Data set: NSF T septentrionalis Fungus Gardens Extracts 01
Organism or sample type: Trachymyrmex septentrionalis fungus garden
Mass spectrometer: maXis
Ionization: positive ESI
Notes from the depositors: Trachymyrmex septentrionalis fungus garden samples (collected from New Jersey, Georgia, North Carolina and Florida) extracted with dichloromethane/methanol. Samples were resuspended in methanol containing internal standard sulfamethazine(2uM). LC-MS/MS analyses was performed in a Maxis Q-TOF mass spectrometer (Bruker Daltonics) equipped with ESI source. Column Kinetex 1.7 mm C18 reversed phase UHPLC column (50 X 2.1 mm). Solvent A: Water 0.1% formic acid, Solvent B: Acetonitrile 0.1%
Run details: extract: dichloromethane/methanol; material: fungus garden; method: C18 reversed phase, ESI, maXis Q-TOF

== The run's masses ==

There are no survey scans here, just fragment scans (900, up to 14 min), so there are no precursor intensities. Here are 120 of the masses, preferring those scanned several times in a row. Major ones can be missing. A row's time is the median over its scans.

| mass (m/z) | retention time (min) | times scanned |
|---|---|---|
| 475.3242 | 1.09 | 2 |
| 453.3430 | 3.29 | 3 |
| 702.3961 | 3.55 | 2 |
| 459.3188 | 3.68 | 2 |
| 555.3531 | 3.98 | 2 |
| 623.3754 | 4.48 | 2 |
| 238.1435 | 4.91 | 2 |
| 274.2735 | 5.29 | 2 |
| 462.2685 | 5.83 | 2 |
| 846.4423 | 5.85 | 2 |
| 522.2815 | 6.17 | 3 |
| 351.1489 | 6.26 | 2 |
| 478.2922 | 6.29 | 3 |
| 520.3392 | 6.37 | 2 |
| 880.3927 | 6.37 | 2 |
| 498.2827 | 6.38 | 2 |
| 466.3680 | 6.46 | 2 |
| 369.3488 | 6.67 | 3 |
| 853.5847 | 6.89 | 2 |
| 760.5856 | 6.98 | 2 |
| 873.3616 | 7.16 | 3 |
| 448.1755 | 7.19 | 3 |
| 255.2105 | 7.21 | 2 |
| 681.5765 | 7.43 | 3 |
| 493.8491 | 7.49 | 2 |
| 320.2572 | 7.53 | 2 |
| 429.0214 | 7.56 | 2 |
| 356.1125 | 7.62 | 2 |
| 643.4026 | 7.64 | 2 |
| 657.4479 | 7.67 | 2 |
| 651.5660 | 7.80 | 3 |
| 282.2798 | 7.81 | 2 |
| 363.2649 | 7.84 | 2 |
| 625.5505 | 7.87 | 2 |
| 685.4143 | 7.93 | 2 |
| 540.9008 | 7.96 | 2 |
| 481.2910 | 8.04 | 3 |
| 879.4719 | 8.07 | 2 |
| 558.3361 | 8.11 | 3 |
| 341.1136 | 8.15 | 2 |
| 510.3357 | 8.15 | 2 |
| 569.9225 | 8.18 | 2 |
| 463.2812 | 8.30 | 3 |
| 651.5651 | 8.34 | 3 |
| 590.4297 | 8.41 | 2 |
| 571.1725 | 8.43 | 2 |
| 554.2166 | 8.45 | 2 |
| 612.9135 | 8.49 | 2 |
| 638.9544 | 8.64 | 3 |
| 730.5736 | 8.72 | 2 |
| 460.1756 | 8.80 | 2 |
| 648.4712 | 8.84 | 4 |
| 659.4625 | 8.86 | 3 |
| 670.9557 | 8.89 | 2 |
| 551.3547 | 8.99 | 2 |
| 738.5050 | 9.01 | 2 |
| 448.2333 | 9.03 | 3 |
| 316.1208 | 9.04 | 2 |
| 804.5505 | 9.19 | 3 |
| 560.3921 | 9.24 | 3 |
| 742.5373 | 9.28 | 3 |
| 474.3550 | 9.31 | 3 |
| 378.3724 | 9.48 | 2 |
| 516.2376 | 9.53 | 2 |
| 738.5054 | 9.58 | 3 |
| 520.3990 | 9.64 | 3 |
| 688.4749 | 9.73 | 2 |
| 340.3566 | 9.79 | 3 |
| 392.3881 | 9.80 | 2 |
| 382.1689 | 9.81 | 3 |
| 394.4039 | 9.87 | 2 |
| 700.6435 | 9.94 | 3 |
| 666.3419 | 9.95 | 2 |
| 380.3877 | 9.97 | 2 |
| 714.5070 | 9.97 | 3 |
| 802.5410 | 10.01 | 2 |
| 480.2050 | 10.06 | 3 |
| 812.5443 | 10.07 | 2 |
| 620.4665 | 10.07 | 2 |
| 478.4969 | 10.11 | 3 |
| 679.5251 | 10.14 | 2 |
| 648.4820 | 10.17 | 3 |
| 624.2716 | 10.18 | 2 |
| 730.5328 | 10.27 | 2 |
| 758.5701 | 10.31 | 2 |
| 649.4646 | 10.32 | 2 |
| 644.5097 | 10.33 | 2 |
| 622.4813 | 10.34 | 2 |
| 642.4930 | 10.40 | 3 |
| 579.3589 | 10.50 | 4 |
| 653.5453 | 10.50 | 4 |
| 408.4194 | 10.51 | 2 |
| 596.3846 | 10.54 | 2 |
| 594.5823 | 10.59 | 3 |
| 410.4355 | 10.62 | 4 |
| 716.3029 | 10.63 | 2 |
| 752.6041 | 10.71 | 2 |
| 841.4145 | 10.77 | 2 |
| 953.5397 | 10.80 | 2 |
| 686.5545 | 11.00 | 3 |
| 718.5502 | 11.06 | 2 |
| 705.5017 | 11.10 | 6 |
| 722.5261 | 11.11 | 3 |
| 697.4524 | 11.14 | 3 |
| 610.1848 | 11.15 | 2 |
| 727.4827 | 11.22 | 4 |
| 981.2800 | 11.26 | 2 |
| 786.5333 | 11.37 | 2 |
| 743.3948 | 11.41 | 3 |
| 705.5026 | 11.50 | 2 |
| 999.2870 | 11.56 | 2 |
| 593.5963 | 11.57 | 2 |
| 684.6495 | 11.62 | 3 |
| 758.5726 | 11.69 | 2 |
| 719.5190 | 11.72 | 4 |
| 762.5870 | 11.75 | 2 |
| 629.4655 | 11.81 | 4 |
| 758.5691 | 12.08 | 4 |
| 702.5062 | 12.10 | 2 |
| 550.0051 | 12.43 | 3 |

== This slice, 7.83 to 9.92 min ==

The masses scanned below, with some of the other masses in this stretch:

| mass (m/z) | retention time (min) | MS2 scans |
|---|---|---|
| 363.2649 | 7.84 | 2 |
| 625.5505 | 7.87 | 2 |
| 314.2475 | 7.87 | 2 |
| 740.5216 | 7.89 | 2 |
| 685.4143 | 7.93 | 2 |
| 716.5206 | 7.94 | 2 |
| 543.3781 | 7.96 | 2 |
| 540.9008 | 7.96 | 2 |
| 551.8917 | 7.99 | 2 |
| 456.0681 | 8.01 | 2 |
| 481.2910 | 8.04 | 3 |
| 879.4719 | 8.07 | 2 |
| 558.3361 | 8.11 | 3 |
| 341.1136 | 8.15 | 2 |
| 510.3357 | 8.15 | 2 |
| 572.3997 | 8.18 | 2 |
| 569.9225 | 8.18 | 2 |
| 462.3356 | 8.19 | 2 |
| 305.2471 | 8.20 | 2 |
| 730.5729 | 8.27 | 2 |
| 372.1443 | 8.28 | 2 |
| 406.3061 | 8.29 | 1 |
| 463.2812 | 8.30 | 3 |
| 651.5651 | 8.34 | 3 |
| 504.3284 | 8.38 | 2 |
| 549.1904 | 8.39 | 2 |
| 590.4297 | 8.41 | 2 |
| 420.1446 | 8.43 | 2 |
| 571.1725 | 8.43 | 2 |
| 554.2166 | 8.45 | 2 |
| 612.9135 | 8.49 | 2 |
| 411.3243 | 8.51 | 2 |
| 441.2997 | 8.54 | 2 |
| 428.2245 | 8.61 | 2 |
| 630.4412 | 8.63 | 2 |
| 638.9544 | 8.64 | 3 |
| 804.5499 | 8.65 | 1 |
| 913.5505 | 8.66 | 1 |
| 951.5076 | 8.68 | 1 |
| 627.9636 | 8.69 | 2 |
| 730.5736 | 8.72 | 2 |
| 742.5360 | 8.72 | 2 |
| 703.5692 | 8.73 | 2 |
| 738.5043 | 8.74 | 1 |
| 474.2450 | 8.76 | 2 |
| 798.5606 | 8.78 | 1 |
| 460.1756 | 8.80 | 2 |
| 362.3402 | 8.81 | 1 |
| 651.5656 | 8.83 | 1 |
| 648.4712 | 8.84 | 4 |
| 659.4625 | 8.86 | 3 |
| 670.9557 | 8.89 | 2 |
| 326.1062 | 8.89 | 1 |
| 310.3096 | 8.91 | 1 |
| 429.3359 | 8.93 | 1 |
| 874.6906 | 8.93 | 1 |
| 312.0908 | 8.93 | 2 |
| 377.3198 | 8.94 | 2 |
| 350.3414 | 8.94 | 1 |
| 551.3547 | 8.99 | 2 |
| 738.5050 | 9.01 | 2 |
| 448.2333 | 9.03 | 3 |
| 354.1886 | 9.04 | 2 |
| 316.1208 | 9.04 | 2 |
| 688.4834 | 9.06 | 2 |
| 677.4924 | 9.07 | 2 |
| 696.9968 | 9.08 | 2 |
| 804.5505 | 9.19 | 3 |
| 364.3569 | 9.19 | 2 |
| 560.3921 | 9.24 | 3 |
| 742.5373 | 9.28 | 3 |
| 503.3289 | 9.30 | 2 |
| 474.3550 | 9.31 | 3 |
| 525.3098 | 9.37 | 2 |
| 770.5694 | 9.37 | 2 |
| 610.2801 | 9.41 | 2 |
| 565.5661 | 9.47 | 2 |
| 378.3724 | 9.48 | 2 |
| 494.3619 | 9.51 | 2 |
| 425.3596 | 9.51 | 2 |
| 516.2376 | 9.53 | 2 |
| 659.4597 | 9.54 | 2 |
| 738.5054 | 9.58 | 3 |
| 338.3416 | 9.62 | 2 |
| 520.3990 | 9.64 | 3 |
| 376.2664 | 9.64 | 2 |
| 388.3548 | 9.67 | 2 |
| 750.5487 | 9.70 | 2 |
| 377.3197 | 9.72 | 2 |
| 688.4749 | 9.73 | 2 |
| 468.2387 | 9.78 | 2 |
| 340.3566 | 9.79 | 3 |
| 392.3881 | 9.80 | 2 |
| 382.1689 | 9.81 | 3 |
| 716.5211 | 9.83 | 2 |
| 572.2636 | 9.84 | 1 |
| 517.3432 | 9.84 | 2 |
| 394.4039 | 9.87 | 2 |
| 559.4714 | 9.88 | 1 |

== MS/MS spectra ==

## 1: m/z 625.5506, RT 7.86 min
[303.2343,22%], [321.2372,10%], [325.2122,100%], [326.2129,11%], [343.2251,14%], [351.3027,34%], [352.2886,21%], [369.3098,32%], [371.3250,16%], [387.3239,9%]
Ion formula probably C37H73N2O5+. Confidence 0.84.
Structure candidates for C37H72N2O5 [M+H]+, most likely first:
- CCCCCCCCCCCCCCCC(=O)OC(CCCCCCCCCCCCC)CC(=O)NC(CCCN)C(=O)O (14%)
- CCCCCCCCCCCCCCCC(=O)OC(CCCCCCCC)CCCCCCC(=O)NC(CCCN)C(=O)O (13%)
- something else (73%)
Peak formulas, by exact mass:
- 371.3250 C21H43N2O3+
- 369.3098 C21H41N2O3+
- 343.2251 C22H31O3+
- 325.2122 C17H29N2O4+
- 321.2372 C15H33N2O5+

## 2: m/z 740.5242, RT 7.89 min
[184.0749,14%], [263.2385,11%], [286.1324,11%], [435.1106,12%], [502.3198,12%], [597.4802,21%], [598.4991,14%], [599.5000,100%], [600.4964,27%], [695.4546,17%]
Ion formula probably C41H75NO8P+. Confidence 0.90. Class: Glycerophospholipids. A better scan would help confirm this.
Peak formulas, by exact mass:
- 600.4964 C38H66NO4+ (C3H9O4P lost)
- 599.5000 C39H67O4+ (C2H8NO4P lost)
- 286.1324 C14H23O4P+•
- 184.0749 C12H10NO+

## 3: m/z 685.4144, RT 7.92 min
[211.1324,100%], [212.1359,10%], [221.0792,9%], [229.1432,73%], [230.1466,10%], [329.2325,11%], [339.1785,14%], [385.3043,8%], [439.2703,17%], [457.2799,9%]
Ion formula probably C36H61O12+. Confidence 0.75.
Peak formulas, by exact mass:
- 457.2799 C24H41O8+
- 439.2703 C24H39O7+
- 339.1785 C18H27O6+
- 329.2325 C18H33O5+
- 229.1432 C12H21O4+
- 211.1324 C12H19O3+

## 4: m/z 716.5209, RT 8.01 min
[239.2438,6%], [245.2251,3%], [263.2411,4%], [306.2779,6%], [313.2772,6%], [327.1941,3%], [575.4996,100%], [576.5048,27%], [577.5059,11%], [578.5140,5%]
PE 34:2, C39H74NO8P, [M+H]+; phosphatidylethanolamine by its class-specific fragments.
Peak formulas, by exact mass:
- 578.5140 C36H68NO4+ (C3H7O4P lost)
- 306.2779 C20H36NO+

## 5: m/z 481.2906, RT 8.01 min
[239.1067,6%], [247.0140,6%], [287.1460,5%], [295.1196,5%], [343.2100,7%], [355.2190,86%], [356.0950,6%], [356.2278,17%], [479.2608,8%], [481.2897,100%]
Ion formula probably C28H42NaO5+. A better scan would help confirm this.

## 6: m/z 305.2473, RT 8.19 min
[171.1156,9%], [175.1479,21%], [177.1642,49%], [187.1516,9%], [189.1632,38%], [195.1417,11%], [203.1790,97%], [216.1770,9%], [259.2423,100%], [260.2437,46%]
Ion C20H33O2+, likely [M+H]+ of C20H32O2; structure open. Confidence 0.95.
Structure candidates for C20H32O2 [M+H]+, most likely first:
- 8(14)-Abietenic acid, CC(C)C1C=C2CCC3C(C)(C(=O)O)CCCC3(C)C2CC1 (31%)
- Dihydroisopimaric acid, CCC1(C)CCC2C(=CCC3C(C)(C(=O)O)CCCC23C)C1 (9%)
- C=CC(C)CCC1(C)C(C)CCC2C3(C)CCCC21OC3=O (3%)
- something else (57%)
Peak formulas, by exact mass:
- 259.2423 C19H31+ (CH2O2 lost)
- 203.1790 C15H23+ (C5H10O2 lost)
- 189.1632 C14H21+ (C6H12O2 lost)
- 177.1642 C13H21+ (C7H12O2 lost)
- 175.1479 C13H19+ (C7H14O2 lost)

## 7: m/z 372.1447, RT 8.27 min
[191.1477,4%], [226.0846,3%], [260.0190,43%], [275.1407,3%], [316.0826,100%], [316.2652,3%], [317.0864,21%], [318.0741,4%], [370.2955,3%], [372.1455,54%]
Ion C21H26NOS2+, likely [M+H]+ of C21H25NOS2; structure open. Confidence 0.91.
Structure candidates for C21H25NOS2 [M+H]+, most likely first:
- CC(C)(C)c1cc(Sc2nc3ccccc3s2)cc(C(C)(C)C)c1O (in silico) (19%)
- CC(C)(C)c1cc(Sc2nc3ccccc3s2)c(O)c(C(C)(C)C)c1 (in silico) (4%)
- something else (77%)
Peak formulas, by exact mass:
- 372.1455 precursor
- 316.0826 C17H18NOS2+ (C4H8 lost)
- 260.0190 C13H10NOS2+ (C8H16 lost)

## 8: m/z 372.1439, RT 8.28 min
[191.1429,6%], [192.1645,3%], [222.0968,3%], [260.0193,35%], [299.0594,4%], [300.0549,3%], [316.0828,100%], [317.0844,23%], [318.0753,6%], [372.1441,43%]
Ion C21H26NOS2+, likely [M+H]+ of C21H25NOS2; structure open. Confidence 0.92.
Structure candidates for C21H25NOS2 [M+H]+, most likely first:
- CC(C)(C)c1cc(Sc2nc3ccccc3s2)cc(C(C)(C)C)c1O (in silico) (19%)
- CC(C)(C)c1cc(Sc2nc3ccccc3s2)c(O)c(C(C)(C)C)c1 (in silico) (4%)
- something else (77%)
Peak formulas, by exact mass:
- 372.1441 precursor
- 316.0828 C17H18NOS2+ (C4H8 lost)
- 260.0193 C13H10NOS2+ (C8H16 lost)
- 191.1429 C13H19O+ (C8H7NS2 lost)

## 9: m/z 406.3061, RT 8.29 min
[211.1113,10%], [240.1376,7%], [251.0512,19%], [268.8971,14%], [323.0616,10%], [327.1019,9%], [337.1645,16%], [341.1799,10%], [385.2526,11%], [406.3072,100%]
Ion formula probably C26H41NNaO+. Another ion of the same compound would help confirm this.

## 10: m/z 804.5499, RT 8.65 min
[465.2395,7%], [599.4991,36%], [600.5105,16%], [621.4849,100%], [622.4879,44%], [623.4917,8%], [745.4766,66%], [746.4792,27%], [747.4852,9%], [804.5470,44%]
A weak lead: PC 36:4, C44H80NO8P, [M+Na]+. Confidence 0.55.
Peak formulas, by exact mass:
- 804.5470 precursor
- 745.4766 C41H71NaO8P+ (C3H9N lost)
- 599.4991 C37H68NaO4+

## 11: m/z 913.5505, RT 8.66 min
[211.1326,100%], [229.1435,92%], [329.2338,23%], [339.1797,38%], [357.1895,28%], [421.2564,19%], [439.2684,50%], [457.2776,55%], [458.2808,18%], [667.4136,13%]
Ion formula probably C48H81O16+. Confidence 0.75.
Peak formulas, by exact mass:
- 457.2776 C24H41O8+
- 439.2684 C24H39O7+
- 421.2564 C24H37O6+
- 357.1895 C18H29O7+
- 339.1797 C18H27O6+
- 229.1435 C12H21O4+
- 211.1326 C12H19O3+

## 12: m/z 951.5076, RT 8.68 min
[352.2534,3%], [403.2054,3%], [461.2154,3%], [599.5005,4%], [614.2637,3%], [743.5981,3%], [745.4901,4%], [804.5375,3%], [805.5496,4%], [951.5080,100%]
Ion formula probably C48H80KO16+. Another ion of the same compound would help confirm this.

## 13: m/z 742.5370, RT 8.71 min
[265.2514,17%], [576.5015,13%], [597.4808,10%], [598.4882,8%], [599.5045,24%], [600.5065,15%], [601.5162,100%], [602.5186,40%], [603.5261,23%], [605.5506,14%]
Fragments are those of a phosphatidylethanolamine. Mass fits PE 36:3, C41H76NO8P, as [M+H]+.
Peak formulas, by exact mass:
- 605.5506 C39H73O4+ (C2H4NO4P lost)
- 601.5162 C39H69O4+ (C2H8NO4P lost)
- 599.5045 C39H67O4+
- 265.2514 C18H33O+

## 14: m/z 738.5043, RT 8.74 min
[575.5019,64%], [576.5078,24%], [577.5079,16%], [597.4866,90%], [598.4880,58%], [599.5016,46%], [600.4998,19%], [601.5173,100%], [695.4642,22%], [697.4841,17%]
Ion C41H73NO8P+, likely [M+H]+ of C41H72NO8P; structure open. Confidence 0.84. Class: Glycerophospholipids.
Peak formulas, by exact mass:
- 695.4642 C39H68O8P+ (C2H5N lost)
- 601.5173 C39H69O4+ (C2H4NO4P lost)
- 600.4998 C38H66NO4+ (C3H7O4P lost)
- 599.5016 C39H67O4+ (C2H6NO4P lost)
- 597.4866 C39H65O4+ (C2H8NO4P lost)
- 575.5019 C37H67O4+ (C4H6NO4P lost)

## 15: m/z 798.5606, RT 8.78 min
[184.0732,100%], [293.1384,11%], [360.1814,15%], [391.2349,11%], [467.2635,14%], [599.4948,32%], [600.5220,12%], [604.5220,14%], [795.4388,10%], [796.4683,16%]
Likely the lipid PC 36:4;O (C44H80NO9P, [M+H]+). A better scan would help confirm this. Confidence 0.78.
Peak formulas, by exact mass:
- 600.5220 C35H70NO6+ (C9H11O3P lost)
- 391.2349 C22H33NO5+•
- 360.1814 C20H26NO5+
- 293.1384 C16H21O5+
- 184.0732 C5H15NO4P+

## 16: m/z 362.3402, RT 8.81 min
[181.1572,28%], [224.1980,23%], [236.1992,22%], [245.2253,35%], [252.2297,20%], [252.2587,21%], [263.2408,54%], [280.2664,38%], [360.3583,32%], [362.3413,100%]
Ion formula probably C24H44NO+. Some main peaks are unassigned, so the spectrum may be mixed.

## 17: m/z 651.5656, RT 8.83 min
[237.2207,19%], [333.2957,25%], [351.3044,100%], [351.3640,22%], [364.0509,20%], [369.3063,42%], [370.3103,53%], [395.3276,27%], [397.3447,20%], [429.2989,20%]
The ion is C39H75N2O5+. A better scan would help confirm this.

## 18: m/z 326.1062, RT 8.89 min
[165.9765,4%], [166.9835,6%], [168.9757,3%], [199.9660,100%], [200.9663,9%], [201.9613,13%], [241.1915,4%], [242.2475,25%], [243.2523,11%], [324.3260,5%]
Ion formula probably C16H24NS3+. Confidence 0.53.
Peak formulas, by exact mass:
- 199.9660 C7H6NS3+ (C9H18 lost)

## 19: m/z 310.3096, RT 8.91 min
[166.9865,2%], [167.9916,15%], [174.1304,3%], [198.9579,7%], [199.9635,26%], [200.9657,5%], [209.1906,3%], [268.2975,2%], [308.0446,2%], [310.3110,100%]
Ion formula probably C20H40NO+. A better scan would help confirm this.

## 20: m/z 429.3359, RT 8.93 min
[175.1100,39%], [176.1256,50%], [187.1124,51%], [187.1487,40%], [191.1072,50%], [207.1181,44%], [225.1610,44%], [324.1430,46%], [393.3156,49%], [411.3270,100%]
The ion is C28H45O3+. Some main peaks are unassigned, so the spectrum may be mixed.

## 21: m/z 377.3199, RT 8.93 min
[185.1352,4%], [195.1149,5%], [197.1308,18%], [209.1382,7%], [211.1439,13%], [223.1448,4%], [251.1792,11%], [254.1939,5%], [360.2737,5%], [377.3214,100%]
Ion formula probably C28H41+. A better scan would help confirm this.

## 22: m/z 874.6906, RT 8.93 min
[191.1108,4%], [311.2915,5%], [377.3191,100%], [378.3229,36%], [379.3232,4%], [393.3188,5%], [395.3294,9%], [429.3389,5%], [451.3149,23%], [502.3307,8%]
Ion formula probably C56H92NO6+. Confidence 0.53.
Peak formulas, by exact mass:
- 502.3307 C33H44NO3+
- 395.3294 C28H43O+
- 393.3188 C21H45O6+
- 377.3191 C28H41+

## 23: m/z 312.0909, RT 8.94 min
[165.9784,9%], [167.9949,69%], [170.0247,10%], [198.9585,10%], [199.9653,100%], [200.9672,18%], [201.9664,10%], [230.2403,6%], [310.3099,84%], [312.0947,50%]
The ion is C15H22NS3+. A better scan would help confirm this.

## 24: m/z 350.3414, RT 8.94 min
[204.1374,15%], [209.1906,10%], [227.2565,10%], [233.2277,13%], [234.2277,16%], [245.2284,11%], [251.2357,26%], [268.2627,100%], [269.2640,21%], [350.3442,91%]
Candidate ion formulas, none certain: C23H44NO+ 0.11. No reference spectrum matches.

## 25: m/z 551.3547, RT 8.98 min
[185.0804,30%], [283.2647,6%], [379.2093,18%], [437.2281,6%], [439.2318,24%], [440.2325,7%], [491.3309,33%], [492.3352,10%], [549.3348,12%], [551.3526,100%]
Ion formula probably C29H52NaO8+. A better scan would help confirm this.

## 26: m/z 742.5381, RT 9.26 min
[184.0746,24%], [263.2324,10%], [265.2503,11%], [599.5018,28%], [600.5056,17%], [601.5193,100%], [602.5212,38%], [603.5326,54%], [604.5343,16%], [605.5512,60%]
The ion is C41H77NO8P+. Confidence 0.98. Class: Glycerophospholipids.
Peak formulas, by exact mass:
- 605.5512 C39H73O4+ (C2H4NO4P lost)
- 603.5326 C39H71O4+ (C2H6NO4P lost)
- 601.5193 C39H69O4+ (C2H8NO4P lost)
- 599.5018 C39H67O4+
- 184.0746 C12H10NO+

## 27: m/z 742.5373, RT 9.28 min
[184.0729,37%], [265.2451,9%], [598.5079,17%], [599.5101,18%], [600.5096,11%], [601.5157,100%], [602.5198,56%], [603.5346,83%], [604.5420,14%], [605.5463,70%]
The ion is C41H77NO8P+. Confidence 0.98. Class: Glycerophospholipids.
Peak formulas, by exact mass:
- 603.5346 C39H71O4+ (C2H6NO4P lost)
- 601.5157 C39H69O4+ (C2H8NO4P lost)
- 600.5096 C35H71NO4P+ (C6H6O4 lost)
- 184.0729 C5H15NO4P+

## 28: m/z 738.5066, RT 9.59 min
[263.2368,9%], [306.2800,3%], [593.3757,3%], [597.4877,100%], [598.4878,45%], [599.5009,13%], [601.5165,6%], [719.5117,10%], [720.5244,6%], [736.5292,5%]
Fragments are those of a phosphatidylethanolamine. Mass fits PE 36:5, C41H72NO8P, as [M+H]+.
Peak formulas, by exact mass:
- 601.5165 C39H69O4+ (C2H4NO4P lost)
- 599.5009 C39H67O4+ (C2H6NO4P lost)
- 597.4877 C39H65O4+ (C2H8NO4P lost)
- 263.2368 C18H31O+

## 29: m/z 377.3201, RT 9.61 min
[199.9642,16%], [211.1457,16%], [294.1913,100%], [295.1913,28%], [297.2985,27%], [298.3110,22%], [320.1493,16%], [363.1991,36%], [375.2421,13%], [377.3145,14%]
Ion formula probably C28H41+. A better scan would help confirm this. Some main peaks are unassigned, so the spectrum may be mixed.

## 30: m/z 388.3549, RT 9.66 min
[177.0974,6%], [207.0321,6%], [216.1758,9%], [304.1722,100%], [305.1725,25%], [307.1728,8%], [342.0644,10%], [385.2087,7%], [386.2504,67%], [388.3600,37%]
Ion formula probably C26H46NO+. A better scan would help confirm this. Some main peaks are unassigned, so the spectrum may be mixed.

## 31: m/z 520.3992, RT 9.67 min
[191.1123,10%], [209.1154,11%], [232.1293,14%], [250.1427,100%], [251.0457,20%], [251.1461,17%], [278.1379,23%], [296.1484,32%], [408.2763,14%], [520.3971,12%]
Ion formula probably C31H54NO5+. A better scan would help confirm this. Confidence 0.74.
Peak formulas, by exact mass:
- 520.3971 precursor
- 296.1484 C15H22NO5+
- 278.1379 C15H20NO4+
- 250.1427 C14H20NO3+

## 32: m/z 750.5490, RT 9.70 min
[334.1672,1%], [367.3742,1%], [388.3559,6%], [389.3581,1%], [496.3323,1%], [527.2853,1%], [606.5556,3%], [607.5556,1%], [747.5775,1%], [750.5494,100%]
Ion formula probably C41H77NNaO9+. Another ion of the same compound would help confirm this. Confidence 0.65.

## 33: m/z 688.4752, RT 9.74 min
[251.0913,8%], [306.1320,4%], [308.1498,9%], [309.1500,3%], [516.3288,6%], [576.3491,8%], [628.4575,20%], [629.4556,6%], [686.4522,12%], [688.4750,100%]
Ion formula probably C38H67NNaO8+. A better scan would help confirm this. Confidence 0.78.
Peak formulas, by exact mass:
- 688.4750 precursor
- 628.4575 C38H62NO6+
- 576.3491 C30H51NNaO8+ (C8H16 lost)
- 516.3288 C28H47NNaO6+ (C10H20O2 lost)
- 308.1498 C16H22NO5+
- 251.0913 C13H15O5+

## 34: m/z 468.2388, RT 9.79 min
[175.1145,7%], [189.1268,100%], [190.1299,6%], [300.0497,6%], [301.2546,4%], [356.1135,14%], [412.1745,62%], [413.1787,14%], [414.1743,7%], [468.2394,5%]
Ion formula probably C27H34NO6+. A better scan would help confirm this. Confidence 0.61.
Peak formulas, by exact mass:
- 468.2394 precursor
- 412.1745 C23H26NO6+ (C4H8 lost)
- 356.1135 C19H18NO6+ (C8H16 lost)
- 300.0497 C15H10NO6+ (C12H24 lost)
- 189.1268 C13H17O+

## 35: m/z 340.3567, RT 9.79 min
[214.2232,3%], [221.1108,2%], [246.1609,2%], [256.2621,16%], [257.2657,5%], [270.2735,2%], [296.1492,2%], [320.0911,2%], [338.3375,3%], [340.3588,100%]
Ion formula probably C22H46NO+. A better scan would help confirm this.

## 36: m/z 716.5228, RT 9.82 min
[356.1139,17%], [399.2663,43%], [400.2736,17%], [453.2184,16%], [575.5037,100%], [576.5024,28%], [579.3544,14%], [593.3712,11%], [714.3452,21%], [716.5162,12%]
Lipid: PE 34:2 (C39H74NO8P, [M+H]+).
Peak formulas, by exact mass:
- 716.5162 precursor
- 575.5037 C37H67O4+ (C2H8NO4P lost)
- 399.2663 C22H40O4P+

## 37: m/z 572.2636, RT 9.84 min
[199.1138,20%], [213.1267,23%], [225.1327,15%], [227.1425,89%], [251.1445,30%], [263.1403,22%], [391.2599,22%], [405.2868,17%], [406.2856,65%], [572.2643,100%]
Candidate ion formulas, none certain: C26H42N3O9S+ 0.20. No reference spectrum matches.

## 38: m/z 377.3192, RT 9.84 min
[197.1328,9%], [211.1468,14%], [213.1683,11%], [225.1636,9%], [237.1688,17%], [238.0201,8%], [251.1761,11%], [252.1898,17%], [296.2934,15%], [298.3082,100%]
Ion formula probably C28H41+. A better scan would help confirm this. Some main peaks are unassigned, so the spectrum may be mixed.

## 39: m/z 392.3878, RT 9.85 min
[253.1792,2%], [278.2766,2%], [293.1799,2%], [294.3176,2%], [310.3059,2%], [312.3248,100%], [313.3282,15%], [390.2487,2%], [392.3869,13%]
Ion formula probably C26H50NO+. A better scan would help confirm this. Confidence 0.80.
Peak formulas, by exact mass:
- 392.3869 precursor
- 312.3248 C20H42NO+ (C6H8 lost)

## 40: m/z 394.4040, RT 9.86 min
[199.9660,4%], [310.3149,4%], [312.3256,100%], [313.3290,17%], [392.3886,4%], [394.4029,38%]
Ion C26H52NO+, likely [M+H]+ of C26H51NO; structure open. Confidence 0.94. Class: Fatty Acyls.
Structure candidates for C26H51NO [M+H]+, most likely first:
- CCCCCCCCCCCCCCCCCCCC(=O)NC1CCCCC1 (in silico) (17%)
- something else (83%)
Peak formulas, by exact mass:
- 394.4029 precursor
- 312.3256 C20H42NO+ (C6H10 lost)

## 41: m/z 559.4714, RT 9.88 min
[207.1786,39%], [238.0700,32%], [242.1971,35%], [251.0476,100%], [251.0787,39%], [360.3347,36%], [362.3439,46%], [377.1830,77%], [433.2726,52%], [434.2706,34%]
Ion formula probably C36H63O4+. Some main peaks are unassigned, so the spectrum may be mixed.

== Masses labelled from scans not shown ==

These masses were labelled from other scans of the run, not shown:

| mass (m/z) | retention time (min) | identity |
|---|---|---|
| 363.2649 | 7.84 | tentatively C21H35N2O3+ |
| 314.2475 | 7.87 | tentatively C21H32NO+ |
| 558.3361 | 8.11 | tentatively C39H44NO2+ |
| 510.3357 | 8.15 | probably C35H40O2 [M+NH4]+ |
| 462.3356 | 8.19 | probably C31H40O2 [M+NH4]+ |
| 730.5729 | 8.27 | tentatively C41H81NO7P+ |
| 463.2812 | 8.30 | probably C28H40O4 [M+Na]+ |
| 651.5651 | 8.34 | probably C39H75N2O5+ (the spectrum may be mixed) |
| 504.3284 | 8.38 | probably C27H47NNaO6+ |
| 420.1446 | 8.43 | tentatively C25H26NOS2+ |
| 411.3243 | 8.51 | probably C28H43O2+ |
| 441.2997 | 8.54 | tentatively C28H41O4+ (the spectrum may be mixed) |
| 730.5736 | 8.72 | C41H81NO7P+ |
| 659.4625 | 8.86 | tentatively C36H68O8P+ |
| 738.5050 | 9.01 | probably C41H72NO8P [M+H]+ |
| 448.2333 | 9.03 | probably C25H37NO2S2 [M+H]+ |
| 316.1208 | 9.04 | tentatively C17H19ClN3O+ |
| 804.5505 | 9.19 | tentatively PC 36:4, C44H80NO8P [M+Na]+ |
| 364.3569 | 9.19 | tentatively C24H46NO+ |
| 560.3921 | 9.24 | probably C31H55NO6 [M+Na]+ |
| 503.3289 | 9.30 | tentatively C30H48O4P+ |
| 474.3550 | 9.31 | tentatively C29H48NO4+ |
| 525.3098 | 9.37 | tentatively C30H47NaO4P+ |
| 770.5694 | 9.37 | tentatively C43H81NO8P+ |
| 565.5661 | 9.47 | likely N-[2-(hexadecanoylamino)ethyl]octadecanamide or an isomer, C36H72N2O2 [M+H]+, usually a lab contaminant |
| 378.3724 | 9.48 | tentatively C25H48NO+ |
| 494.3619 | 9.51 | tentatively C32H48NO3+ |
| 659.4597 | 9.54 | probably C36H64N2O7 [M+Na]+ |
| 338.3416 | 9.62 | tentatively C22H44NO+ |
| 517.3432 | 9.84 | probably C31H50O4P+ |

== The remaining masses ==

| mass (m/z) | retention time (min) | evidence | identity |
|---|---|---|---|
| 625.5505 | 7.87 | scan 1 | tentatively C37H73N2O5+ |
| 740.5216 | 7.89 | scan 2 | tentatively C41H75NO8P+ |
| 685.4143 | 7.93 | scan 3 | tentatively C36H61O12+ |
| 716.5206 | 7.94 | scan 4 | PE 34:2, C39H74NO8P [M+H]+ |
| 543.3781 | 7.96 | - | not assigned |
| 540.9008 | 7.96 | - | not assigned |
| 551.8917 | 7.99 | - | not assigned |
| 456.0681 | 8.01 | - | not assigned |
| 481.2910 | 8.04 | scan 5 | tentatively C28H42NaO5+ |
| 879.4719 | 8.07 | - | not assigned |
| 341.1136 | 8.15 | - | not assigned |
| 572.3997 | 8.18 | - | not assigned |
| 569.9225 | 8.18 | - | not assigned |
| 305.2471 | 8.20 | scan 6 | probably C20H32O2 [M+H]+ |
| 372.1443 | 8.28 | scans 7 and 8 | probably C21H25NOS2 [M+H]+ |
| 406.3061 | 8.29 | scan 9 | tentatively C26H41NNaO+ |
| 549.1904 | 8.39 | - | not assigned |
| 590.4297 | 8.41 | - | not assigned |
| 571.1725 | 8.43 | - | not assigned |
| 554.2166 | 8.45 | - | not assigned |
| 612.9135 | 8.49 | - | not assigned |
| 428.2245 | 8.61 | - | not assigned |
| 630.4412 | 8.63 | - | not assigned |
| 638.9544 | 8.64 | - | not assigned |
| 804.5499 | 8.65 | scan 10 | tentatively PC 36:4, C44H80NO8P [M+Na]+ |
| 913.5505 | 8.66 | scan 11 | tentatively C48H81O16+ |
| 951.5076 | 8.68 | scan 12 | tentatively C48H80KO16+ |
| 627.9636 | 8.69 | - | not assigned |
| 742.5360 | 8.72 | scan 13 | PE 36:3, C41H76NO8P [M+H]+ |
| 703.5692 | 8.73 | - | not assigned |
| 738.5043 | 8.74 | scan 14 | probably C41H72NO8P [M+H]+ |
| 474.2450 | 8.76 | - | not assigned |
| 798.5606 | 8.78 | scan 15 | likely PC 36:4;O, C44H80NO9P [M+H]+ |
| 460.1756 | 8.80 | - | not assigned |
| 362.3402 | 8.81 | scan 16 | tentatively C24H44NO+ (the spectrum may be mixed) |
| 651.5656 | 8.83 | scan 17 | probably C39H75N2O5+ |
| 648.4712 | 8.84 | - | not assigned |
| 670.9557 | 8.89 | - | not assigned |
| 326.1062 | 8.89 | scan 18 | tentatively C16H24NS3+ |
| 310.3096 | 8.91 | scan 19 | tentatively C20H40NO+ |
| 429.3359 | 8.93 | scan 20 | probably C28H45O3+ (the spectrum may be mixed) |
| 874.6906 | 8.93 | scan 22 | tentatively C56H92NO6+ |
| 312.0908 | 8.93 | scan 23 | probably C15H22NS3+ |
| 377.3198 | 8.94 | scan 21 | tentatively C28H41+ |
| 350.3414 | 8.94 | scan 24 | not assigned |
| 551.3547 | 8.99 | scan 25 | tentatively C29H52NaO8+ |
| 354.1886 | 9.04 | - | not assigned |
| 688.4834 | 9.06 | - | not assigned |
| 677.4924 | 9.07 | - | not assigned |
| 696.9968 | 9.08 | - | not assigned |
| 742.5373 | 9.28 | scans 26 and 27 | C41H77NO8P+ |
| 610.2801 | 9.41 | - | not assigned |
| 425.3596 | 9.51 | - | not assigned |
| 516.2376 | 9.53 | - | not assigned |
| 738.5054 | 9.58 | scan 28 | PE 36:5, C41H72NO8P [M+H]+ |
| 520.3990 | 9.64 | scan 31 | tentatively C31H54NO5+ |
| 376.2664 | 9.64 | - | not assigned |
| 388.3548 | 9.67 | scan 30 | tentatively C26H46NO+ (the spectrum may be mixed) |
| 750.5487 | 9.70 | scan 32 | tentatively C41H77NNaO9+ |
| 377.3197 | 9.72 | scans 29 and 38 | tentatively C28H41+ (the spectrum may be mixed) |
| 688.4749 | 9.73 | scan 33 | tentatively C38H67NNaO8+ |
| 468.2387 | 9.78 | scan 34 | tentatively C27H34NO6+ |
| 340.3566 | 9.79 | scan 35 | tentatively C22H46NO+ |
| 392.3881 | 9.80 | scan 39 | tentatively C26H50NO+ |
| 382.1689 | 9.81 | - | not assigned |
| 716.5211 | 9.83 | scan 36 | PE 34:2, C39H74NO8P [M+H]+ |
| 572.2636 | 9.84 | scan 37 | not assigned |
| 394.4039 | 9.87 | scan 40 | probably C26H51NO [M+H]+ |
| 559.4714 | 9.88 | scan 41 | tentatively C36H63O4+ (the spectrum may be mixed) |